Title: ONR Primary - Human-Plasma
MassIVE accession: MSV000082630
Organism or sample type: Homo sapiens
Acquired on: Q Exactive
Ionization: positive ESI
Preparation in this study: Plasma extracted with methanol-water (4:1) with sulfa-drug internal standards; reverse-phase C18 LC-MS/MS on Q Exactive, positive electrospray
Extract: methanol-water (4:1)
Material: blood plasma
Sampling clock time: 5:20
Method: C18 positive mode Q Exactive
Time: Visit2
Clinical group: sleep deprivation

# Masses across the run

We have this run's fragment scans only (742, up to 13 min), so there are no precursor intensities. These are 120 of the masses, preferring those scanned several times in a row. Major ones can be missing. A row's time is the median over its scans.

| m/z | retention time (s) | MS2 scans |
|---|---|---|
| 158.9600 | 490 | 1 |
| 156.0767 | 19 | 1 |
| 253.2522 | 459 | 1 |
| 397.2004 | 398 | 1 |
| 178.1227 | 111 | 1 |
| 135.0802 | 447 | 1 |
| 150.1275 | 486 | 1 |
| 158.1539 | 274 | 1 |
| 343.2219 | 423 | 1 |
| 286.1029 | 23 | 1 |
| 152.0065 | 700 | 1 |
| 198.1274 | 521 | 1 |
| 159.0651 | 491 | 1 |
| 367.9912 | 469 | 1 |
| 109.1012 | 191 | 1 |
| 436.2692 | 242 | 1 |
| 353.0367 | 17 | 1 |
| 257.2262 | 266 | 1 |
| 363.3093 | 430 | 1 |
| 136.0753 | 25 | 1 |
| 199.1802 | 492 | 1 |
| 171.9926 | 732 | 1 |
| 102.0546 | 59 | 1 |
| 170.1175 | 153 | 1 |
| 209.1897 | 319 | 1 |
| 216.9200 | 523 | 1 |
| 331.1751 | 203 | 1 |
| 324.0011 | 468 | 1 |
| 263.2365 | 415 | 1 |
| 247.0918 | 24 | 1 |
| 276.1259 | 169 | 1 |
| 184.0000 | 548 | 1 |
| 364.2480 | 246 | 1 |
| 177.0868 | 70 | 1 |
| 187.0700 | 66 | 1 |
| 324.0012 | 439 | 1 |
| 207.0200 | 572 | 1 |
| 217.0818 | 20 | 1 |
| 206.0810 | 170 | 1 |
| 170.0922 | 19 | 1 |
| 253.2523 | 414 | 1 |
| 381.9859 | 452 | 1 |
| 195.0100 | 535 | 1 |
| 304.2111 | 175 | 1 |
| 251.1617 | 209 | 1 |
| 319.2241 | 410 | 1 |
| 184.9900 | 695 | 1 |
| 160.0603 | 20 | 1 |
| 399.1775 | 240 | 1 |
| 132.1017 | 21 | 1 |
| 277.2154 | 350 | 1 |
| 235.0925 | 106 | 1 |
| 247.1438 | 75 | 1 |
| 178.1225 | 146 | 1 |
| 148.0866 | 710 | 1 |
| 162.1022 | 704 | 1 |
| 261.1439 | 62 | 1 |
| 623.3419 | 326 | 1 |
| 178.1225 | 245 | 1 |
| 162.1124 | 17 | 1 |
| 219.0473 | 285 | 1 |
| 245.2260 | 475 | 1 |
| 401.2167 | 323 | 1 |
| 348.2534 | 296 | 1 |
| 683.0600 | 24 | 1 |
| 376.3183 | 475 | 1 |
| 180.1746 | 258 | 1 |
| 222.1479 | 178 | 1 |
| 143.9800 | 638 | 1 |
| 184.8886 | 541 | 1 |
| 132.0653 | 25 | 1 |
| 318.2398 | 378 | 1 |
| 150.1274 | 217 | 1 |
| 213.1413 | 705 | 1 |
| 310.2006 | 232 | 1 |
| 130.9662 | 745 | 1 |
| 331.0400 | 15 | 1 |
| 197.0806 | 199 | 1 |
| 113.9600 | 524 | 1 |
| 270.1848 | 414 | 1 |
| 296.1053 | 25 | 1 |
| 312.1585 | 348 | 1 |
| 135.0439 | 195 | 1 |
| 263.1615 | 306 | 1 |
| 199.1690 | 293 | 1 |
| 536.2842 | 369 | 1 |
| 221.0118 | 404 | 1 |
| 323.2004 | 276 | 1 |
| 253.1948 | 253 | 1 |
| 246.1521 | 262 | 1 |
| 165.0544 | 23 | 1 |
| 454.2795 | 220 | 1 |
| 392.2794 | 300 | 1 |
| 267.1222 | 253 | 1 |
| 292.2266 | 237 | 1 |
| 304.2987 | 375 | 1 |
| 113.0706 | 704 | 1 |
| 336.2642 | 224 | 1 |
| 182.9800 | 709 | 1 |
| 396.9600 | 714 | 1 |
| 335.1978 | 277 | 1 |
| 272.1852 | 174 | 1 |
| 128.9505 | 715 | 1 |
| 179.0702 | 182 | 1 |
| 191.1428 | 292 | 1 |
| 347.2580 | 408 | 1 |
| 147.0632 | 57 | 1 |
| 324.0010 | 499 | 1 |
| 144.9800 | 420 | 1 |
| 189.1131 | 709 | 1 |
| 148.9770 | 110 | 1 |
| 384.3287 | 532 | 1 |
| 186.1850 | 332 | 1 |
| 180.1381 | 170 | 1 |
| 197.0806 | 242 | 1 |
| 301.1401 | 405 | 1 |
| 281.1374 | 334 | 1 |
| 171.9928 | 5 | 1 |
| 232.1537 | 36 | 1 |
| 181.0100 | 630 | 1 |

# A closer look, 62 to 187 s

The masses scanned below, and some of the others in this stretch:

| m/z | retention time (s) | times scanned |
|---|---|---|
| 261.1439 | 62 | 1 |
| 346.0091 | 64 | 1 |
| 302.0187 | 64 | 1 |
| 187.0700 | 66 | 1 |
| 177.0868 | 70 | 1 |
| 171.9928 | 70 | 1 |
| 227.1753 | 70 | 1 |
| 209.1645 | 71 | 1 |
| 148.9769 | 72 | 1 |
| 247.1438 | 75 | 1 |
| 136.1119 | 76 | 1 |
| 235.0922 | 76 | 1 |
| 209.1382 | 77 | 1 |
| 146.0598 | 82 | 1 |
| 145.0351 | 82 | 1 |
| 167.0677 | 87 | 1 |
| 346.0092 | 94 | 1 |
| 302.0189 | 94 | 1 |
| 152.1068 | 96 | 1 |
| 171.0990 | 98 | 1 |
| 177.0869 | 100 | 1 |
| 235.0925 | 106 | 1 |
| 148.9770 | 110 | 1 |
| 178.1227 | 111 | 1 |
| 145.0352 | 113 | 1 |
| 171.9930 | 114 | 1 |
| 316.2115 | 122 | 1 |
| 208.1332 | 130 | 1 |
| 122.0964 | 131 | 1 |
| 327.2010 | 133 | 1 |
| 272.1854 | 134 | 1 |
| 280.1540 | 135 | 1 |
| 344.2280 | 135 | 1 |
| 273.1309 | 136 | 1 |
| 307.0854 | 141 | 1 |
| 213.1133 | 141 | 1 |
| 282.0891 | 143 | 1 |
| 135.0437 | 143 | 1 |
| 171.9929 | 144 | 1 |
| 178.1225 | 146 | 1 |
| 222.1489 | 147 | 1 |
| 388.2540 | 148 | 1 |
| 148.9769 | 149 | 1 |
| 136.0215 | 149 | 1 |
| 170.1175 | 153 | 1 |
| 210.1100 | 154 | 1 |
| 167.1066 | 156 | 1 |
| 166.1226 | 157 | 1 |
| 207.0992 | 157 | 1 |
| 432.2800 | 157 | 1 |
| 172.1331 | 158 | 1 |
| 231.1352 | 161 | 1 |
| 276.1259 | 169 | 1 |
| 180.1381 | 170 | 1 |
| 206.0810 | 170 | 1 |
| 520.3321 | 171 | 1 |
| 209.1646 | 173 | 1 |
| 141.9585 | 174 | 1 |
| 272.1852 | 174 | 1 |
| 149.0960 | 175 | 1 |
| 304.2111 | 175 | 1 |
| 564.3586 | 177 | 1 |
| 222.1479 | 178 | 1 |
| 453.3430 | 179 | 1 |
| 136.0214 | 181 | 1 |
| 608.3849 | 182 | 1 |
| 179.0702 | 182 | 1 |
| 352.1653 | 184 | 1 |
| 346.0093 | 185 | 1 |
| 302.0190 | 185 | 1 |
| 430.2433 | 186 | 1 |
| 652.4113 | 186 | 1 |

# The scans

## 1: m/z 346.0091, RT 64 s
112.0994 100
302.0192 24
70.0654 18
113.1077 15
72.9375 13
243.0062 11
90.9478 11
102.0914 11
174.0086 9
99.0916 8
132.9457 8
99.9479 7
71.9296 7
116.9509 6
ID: Precursor loses CO2 to 302.0192. Fragments with one fitting formula: 113.1077 C6H13N2+, 102.0914 C5H12NO+, 99.0916 C5H11N2+, 70.0654 C4H8N+. Formula: undetermined. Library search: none.

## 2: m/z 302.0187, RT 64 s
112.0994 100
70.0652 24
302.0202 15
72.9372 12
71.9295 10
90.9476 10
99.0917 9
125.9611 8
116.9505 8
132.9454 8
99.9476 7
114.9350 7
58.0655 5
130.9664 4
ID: Fragments with one fitting formula: 99.0917 C5H11N2+, 70.0652 C4H8N+. Formula: undetermined. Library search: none.

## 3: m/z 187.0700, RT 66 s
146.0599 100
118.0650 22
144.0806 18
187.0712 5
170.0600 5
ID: Fragments with one fitting formula: 118.0650 C8H8N+. Formula: undetermined. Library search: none.

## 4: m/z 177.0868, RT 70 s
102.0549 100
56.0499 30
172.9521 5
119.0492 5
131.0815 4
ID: [M+H]+ of C6H12N2O4, probably Ethylenediaminediacetic acid, O=C(O)CNCCNCC(=O)O. Estimated probability 0.72. Class: Carboxylic acids and derivatives.
Structure candidates for C6H12N2O4 [M+H]+, most likely first:
  Ethylenediaminediacetic acid, O=C(O)CNCCNCC(=O)O, p=0.72
  2-[2-aminoethyl(carboxymethyl)amino]acetic acid, NCCN(CC(=O)O)CC(=O)O, p=0.11
  not listed, p=0.17
Annotated peaks:
  56.0499: C3H6N+ loss of C3H7NO4
  102.0549: C4H8NO2+ (piece *CCNCC(=O)O)
  131.0815: C5H11N2O2+ loss of CH2O2

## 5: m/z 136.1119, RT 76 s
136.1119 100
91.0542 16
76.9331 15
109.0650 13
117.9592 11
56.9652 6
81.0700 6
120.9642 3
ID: The ion is C9H14N+. A better scan would help confirm this.

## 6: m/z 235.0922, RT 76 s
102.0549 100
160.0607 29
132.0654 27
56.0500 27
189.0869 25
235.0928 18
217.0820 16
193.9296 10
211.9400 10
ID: [M+H]+ of C8H14N2O6, probably Ethylenediaminetriacetic acid, O=C(O)CNCCN(CC(=O)O)CC(=O)O. Estimated probability 0.71.
Structure candidates for C8H14N2O6 [M+H]+, most likely first:
  Ethylenediaminetriacetic acid, O=C(O)CNCCN(CC(=O)O)CC(=O)O, p=0.71
  not listed, p=0.29
Annotated peaks:
  56.0500: C3H6N+ loss of C5H9NO6
  102.0549: C4H8NO2+ (piece *CCNCC(=O)O)
  132.0654: C5H10NO3+ loss of C3H5NO3
  160.0607: C6H10NO4+ (piece *CCN(CC(=O)O)CC(=O)O)
  189.0869: C7H13N2O4+ loss of CH2O2
  217.0820: C8H13N2O5+ loss of H2O
  235.0928: C8H15N2O6+ (precursor)

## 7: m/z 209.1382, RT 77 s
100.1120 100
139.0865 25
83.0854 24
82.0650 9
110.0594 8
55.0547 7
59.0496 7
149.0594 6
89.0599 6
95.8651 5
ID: The ion is C9H21O5+. Much of the strong signal is not assigned to this ion.

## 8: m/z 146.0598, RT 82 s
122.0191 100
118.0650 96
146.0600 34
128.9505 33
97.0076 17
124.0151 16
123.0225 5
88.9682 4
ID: The ion is C9H8NO+. A better scan would help confirm this. Much of the strong signal is not assigned to this ion.

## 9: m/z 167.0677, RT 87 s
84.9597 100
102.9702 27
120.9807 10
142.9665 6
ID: Reads as inorganic or metal-containing ion. Estimated probability 0.80.

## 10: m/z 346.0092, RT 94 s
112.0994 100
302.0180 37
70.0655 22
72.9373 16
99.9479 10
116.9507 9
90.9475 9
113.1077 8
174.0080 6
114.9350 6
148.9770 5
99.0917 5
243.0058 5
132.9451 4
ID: Probably not a sample metabolite as such: iron adduct ion, FeC10H14N2O8+. Estimated probability 0.67.

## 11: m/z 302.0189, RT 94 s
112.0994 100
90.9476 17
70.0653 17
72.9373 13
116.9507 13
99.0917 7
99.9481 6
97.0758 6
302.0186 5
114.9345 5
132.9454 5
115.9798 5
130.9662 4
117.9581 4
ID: Fragments with one fitting formula: 99.0917 C5H11N2+, 97.0758 C5H9N2+, 70.0653 C4H8N+. Formula: undetermined. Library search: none.

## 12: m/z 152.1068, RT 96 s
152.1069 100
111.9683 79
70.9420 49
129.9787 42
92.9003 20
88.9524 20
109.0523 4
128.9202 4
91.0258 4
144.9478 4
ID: Reads as inorganic or metal-containing ion. Estimated probability 0.80.

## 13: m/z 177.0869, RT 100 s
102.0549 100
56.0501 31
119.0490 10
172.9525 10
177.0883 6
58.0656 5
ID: [M+H]+ of C6H12N2O4, probably Ethylenediaminediacetic acid, O=C(O)CNCCNCC(=O)O. Estimated probability 0.82. Class: Carboxylic acids and derivatives.
Structure candidates for C6H12N2O4 [M+H]+, most likely first:
  Ethylenediaminediacetic acid, O=C(O)CNCCNCC(=O)O, p=0.82
  not listed, p=0.18
Annotated peaks:
  56.0501: C3H6N+ loss of C3H7NO4
  58.0656: C3H8N+ loss of C3H5NO4
  102.0549: C4H8NO2+ (piece *CCNCC(=O)O)
  177.0883: C6H13N2O4+ (precursor)

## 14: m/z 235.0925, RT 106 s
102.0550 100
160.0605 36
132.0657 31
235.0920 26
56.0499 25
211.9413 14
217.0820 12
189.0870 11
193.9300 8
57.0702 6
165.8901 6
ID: [M+H]+ of C8H14N2O6, probably Ethylenediaminetriacetic acid, O=C(O)CNCCN(CC(=O)O)CC(=O)O. Estimated probability 0.73.
Structure candidates for C8H14N2O6 [M+H]+, most likely first:
  Ethylenediaminetriacetic acid, O=C(O)CNCCN(CC(=O)O)CC(=O)O, p=0.73
  not listed, p=0.27
Annotated peaks:
  56.0499: C3H6N+ loss of C5H9NO6
  57.0702: C4H9+ loss of C4H6N2O6
  102.0550: C4H8NO2+ (piece *CCNCC(=O)O)
  132.0657: C5H10NO3+ loss of C3H5NO3
  160.0605: C6H10NO4+ (piece *CCN(CC(=O)O)CC(=O)O)
  189.0870: C7H13N2O4+ loss of CH2O2
  217.0820: C8H13N2O5+ loss of H2O
  235.0920: C8H15N2O6+ (precursor)

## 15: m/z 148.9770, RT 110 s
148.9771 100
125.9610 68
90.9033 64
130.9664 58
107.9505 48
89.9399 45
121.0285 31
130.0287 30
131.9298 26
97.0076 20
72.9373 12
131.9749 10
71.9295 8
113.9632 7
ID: Reads as inorganic or metal-containing ion. Estimated probability 0.80.

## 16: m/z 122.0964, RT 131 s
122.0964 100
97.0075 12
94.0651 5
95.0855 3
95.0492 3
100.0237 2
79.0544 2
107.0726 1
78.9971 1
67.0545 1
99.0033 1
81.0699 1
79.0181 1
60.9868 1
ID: The ion is C8H12N+.

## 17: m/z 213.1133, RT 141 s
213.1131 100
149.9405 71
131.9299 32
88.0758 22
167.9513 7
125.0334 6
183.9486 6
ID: Reads as inorganic or metal-containing ion. Estimated probability 0.80.

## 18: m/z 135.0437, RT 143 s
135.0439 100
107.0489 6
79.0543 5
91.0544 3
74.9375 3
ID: Likely formula C8H6O2 ([M+H]+, ion C8H7O2+). Estimated probability 0.89.
Structure candidates for C8H6O2 [M+H]+, most likely first:
  Phthalaldehyde, O=Cc1ccccc1C=O, p=0.41
  3H-cyclopenta[c]pyran-1-one, O=C1OCC=C2C=CC=C12, p=0.05
  1,4-dihydropentalene-2,5-dione, O=C1C=C2CC(=O)C=C2C1, p=0.04
  not listed, p=0.50
Annotated peaks:
  79.0543: C6H7+ loss of C2O2
  91.0544: C7H7+ loss of CO2
  107.0489: C7H7O+ loss of CO
  135.0439: C8H7O2+ (precursor)

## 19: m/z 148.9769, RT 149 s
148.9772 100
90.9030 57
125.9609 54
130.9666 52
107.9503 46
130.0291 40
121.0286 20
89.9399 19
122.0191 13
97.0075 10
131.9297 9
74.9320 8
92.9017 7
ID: Reads as inorganic or metal-containing ion. Estimated probability 0.80.

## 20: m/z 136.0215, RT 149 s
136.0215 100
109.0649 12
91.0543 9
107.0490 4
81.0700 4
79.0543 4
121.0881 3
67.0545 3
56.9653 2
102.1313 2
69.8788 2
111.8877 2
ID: Formula: undetermined. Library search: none.

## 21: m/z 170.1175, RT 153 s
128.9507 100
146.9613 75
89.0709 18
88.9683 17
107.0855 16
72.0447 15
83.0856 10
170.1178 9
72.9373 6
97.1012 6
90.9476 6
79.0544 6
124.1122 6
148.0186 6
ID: The ion is C9H16NO2+. Much of the strong signal is not assigned to this ion.

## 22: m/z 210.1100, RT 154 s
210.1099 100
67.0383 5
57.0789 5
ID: Best ion formula, uncertain: C9H17NNaO3+. Another ion of the same compound would help confirm this. Estimated probability 0.65.

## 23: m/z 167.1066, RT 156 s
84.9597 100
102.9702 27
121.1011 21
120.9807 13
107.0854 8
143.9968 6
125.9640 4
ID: Best ion formula, uncertain: C10H15O2+. Much of the strong signal is not assigned to this ion.

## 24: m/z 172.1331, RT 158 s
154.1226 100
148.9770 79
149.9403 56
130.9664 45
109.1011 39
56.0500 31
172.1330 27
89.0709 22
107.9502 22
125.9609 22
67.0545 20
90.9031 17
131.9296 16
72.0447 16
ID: [M+H]+ of C9H17NO2; best candidate, uncertain: gabapentin, NCC1(CC(=O)O)CCCCC1. Much of the strong signal is not assigned to this ion.

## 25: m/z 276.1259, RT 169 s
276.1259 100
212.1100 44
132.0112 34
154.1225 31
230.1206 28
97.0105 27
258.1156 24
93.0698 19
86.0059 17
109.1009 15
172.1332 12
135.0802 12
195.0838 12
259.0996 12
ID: [M+H]+ of C12H21NO4S; best candidate, uncertain: 2-(7-carboxyheptyl)-1,3-thiazolidine-4-carboxylic acid, O=C(O)CCCCCCCC1NC(C(=O)O)CS1. Estimated probability 0.68.
Structure candidates for C12H21NO4S [M+H]+, most likely first:
  2-(7-carboxyheptyl)-1,3-thiazolidine-4-carboxylic acid, O=C(O)CCCCCCCC1NC(C(=O)O)CS1, p=0.68
  not listed, p=0.32
Annotated peaks:
  86.0059: C3H4NS+ loss of C9H18O4
  93.0698: C7H9+ loss of C5H13NO4S
  97.0105: C5H5S+ loss of C7H17NO4
  109.1009: C8H13+ loss of C4H9NO4S
  132.0112: C4H6NO2S+ loss of C8H16O2
  135.0802: C9H11O+
  154.1225: C9H16NO+ loss of C3H6O3S
  172.1332: C9H18NO2+ loss of C3H4O2S
  195.0838: C11H15OS+
  212.1100: C11H18NOS+ loss of CH2O2 + H2O
  230.1206: C11H20NO2S+ loss of CH2O2
  258.1156: C12H20NO3S+ loss of H2O
  259.0996: C12H19O4S+ loss of NH3
  276.1259: C12H22NO4S+ (precursor)

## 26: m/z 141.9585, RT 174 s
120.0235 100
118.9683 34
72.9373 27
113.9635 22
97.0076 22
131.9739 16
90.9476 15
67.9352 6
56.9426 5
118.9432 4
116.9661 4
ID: Reads as inorganic or metal-containing ion. Estimated probability 0.80.

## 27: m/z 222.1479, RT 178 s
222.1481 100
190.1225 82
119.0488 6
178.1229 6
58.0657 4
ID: The ion is C13H20NO2+. A better scan would help confirm this. Estimated probability 0.96.
Annotated peaks:
  58.0657: C3H8N+ loss of C10H12O2
  119.0488: C8H7O+ loss of C5H13NO
  178.1229: C11H16NO+ loss of C2H4O
  190.1225: C12H16NO+ loss of CH4O
  222.1481: C13H20NO2+ (precursor)

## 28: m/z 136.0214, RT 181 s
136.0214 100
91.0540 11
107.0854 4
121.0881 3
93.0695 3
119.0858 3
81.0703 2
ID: Formula: undetermined. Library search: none.

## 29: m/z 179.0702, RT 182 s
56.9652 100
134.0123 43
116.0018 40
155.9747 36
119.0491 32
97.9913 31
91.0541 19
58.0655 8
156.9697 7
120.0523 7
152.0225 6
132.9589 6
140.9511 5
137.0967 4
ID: The ion is C10H11O3+. Possibly formed in the source. Much of the strong signal is not assigned to this ion.

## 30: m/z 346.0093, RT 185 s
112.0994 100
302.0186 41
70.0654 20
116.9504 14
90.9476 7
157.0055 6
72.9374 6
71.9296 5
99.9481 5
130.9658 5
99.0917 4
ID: Precursor loses CO2 to 302.0186. Fragments with one fitting formula: 70.0654 C4H8N+. Formula: undetermined. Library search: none.

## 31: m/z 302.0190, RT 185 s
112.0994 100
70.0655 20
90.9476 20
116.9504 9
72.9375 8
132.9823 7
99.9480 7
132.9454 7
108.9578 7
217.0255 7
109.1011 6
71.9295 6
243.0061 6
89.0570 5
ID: Fragments with one fitting formula: 70.0655 C4H8N+. Formula: undetermined. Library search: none.

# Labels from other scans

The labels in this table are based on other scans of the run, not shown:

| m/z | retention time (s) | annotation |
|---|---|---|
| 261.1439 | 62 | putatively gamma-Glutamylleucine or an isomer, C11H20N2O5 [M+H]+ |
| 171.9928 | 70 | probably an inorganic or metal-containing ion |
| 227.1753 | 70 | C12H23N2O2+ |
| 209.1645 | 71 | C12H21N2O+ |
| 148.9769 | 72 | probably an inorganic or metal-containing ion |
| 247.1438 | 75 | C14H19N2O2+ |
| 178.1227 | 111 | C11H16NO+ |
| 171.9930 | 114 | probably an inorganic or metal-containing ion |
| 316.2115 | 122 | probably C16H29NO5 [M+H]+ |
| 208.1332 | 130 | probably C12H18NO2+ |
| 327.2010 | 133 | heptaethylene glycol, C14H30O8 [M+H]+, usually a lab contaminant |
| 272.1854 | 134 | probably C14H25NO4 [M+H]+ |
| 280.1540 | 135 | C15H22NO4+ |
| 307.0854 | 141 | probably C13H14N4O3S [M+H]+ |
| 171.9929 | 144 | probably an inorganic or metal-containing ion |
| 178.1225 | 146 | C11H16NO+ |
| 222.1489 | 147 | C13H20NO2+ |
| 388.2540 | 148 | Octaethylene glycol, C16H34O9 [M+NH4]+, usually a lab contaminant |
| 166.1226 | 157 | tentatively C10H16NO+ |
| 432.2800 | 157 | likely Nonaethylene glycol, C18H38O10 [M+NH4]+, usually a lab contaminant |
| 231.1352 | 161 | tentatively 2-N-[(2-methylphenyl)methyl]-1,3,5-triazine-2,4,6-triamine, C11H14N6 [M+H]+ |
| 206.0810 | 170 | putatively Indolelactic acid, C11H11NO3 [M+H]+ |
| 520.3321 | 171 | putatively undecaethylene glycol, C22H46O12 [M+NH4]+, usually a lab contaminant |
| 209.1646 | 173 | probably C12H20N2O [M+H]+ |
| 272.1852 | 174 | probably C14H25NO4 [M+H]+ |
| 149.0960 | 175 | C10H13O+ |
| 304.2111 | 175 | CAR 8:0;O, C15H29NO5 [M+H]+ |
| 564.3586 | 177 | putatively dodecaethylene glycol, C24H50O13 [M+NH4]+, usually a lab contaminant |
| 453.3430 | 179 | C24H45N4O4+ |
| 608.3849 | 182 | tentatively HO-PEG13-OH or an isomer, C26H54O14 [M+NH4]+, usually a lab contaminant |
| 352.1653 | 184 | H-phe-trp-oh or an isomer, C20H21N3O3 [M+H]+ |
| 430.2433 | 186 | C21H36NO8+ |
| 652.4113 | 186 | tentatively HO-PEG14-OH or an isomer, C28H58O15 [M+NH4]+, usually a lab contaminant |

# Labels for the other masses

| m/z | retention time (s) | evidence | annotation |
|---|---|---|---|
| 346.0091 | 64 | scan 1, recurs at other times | unknown (perhaps background, or a peak's tail) |
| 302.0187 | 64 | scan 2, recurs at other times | unknown (perhaps background, or a peak's tail) |
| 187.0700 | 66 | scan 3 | unknown |
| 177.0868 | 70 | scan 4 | likely Ethylenediaminediacetic acid, C6H12N2O4 [M+H]+ |
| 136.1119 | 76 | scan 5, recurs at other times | probably C9H14N+ (perhaps background, or a peak's tail) |
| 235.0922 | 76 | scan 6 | likely Ethylenediaminetriacetic acid, C8H14N2O6 [M+H]+ |
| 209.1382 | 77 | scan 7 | probably C9H21O5+ (the spectrum may be mixed) |
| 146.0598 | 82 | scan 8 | probably C9H8NO+ (the spectrum may be mixed) |
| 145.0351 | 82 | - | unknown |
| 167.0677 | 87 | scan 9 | probably an inorganic or metal-containing ion |
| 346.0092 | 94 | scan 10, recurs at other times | probably an iron adduct ion (perhaps background, or a peak's tail) |
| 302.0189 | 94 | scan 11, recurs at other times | unknown (perhaps background, or a peak's tail) |
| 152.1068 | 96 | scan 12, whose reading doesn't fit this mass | unknown |
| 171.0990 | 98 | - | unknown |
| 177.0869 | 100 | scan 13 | likely Ethylenediaminediacetic acid, C6H12N2O4 [M+H]+ |
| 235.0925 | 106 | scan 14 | likely Ethylenediaminetriacetic acid, C8H14N2O6 [M+H]+ |
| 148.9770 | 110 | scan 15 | probably an inorganic or metal-containing ion |
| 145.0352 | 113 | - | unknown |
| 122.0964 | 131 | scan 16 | probably C8H12N+ |
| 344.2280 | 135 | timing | probably [M+NH4]+ of the molecule that gives 327.2010 (heptaethylene glycol), usually a lab contaminant |
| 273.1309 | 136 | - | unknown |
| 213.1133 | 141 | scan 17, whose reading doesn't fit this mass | unknown |
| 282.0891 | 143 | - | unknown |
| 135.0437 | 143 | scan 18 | probably C8H6O2 [M+H]+ |
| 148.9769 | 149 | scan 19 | probably an inorganic or metal-containing ion |
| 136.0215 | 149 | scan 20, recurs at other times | unknown (perhaps background, or a peak's tail) |
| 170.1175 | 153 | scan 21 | probably C9H16NO2+ (the spectrum may be mixed) |
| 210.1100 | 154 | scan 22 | tentatively C9H17NNaO3+ |
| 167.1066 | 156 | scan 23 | tentatively C10H15O2+ (the spectrum may be mixed) |
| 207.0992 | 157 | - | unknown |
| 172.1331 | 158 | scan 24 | tentatively gabapentin, C9H17NO2 [M+H]+ (the spectrum may be mixed) |
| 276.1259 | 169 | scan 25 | tentatively 2-(7-carboxyheptyl)-1,3-thiazolidine-4-carboxylic acid, C12H21NO4S [M+H]+ |
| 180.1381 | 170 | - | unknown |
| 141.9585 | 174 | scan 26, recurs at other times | probably an inorganic or metal-containing ion (perhaps background, or a peak's tail) |
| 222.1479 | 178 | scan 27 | probably C13H20NO2+ |
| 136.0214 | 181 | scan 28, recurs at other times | unknown (perhaps background, or a peak's tail) |
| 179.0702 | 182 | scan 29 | probably C10H11O3+ (the spectrum may be mixed) |
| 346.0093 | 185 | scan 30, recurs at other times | unknown (perhaps background, or a peak's tail) |
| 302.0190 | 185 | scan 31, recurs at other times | unknown (perhaps background, or a peak's tail) |

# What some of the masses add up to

- At 133 s, 2 masses probably come from one molecule, heptaethylene glycol (C14H30O8), usually a lab contaminant: 327.2010 [M+H]+ and 344.2280 [M+NH4]+.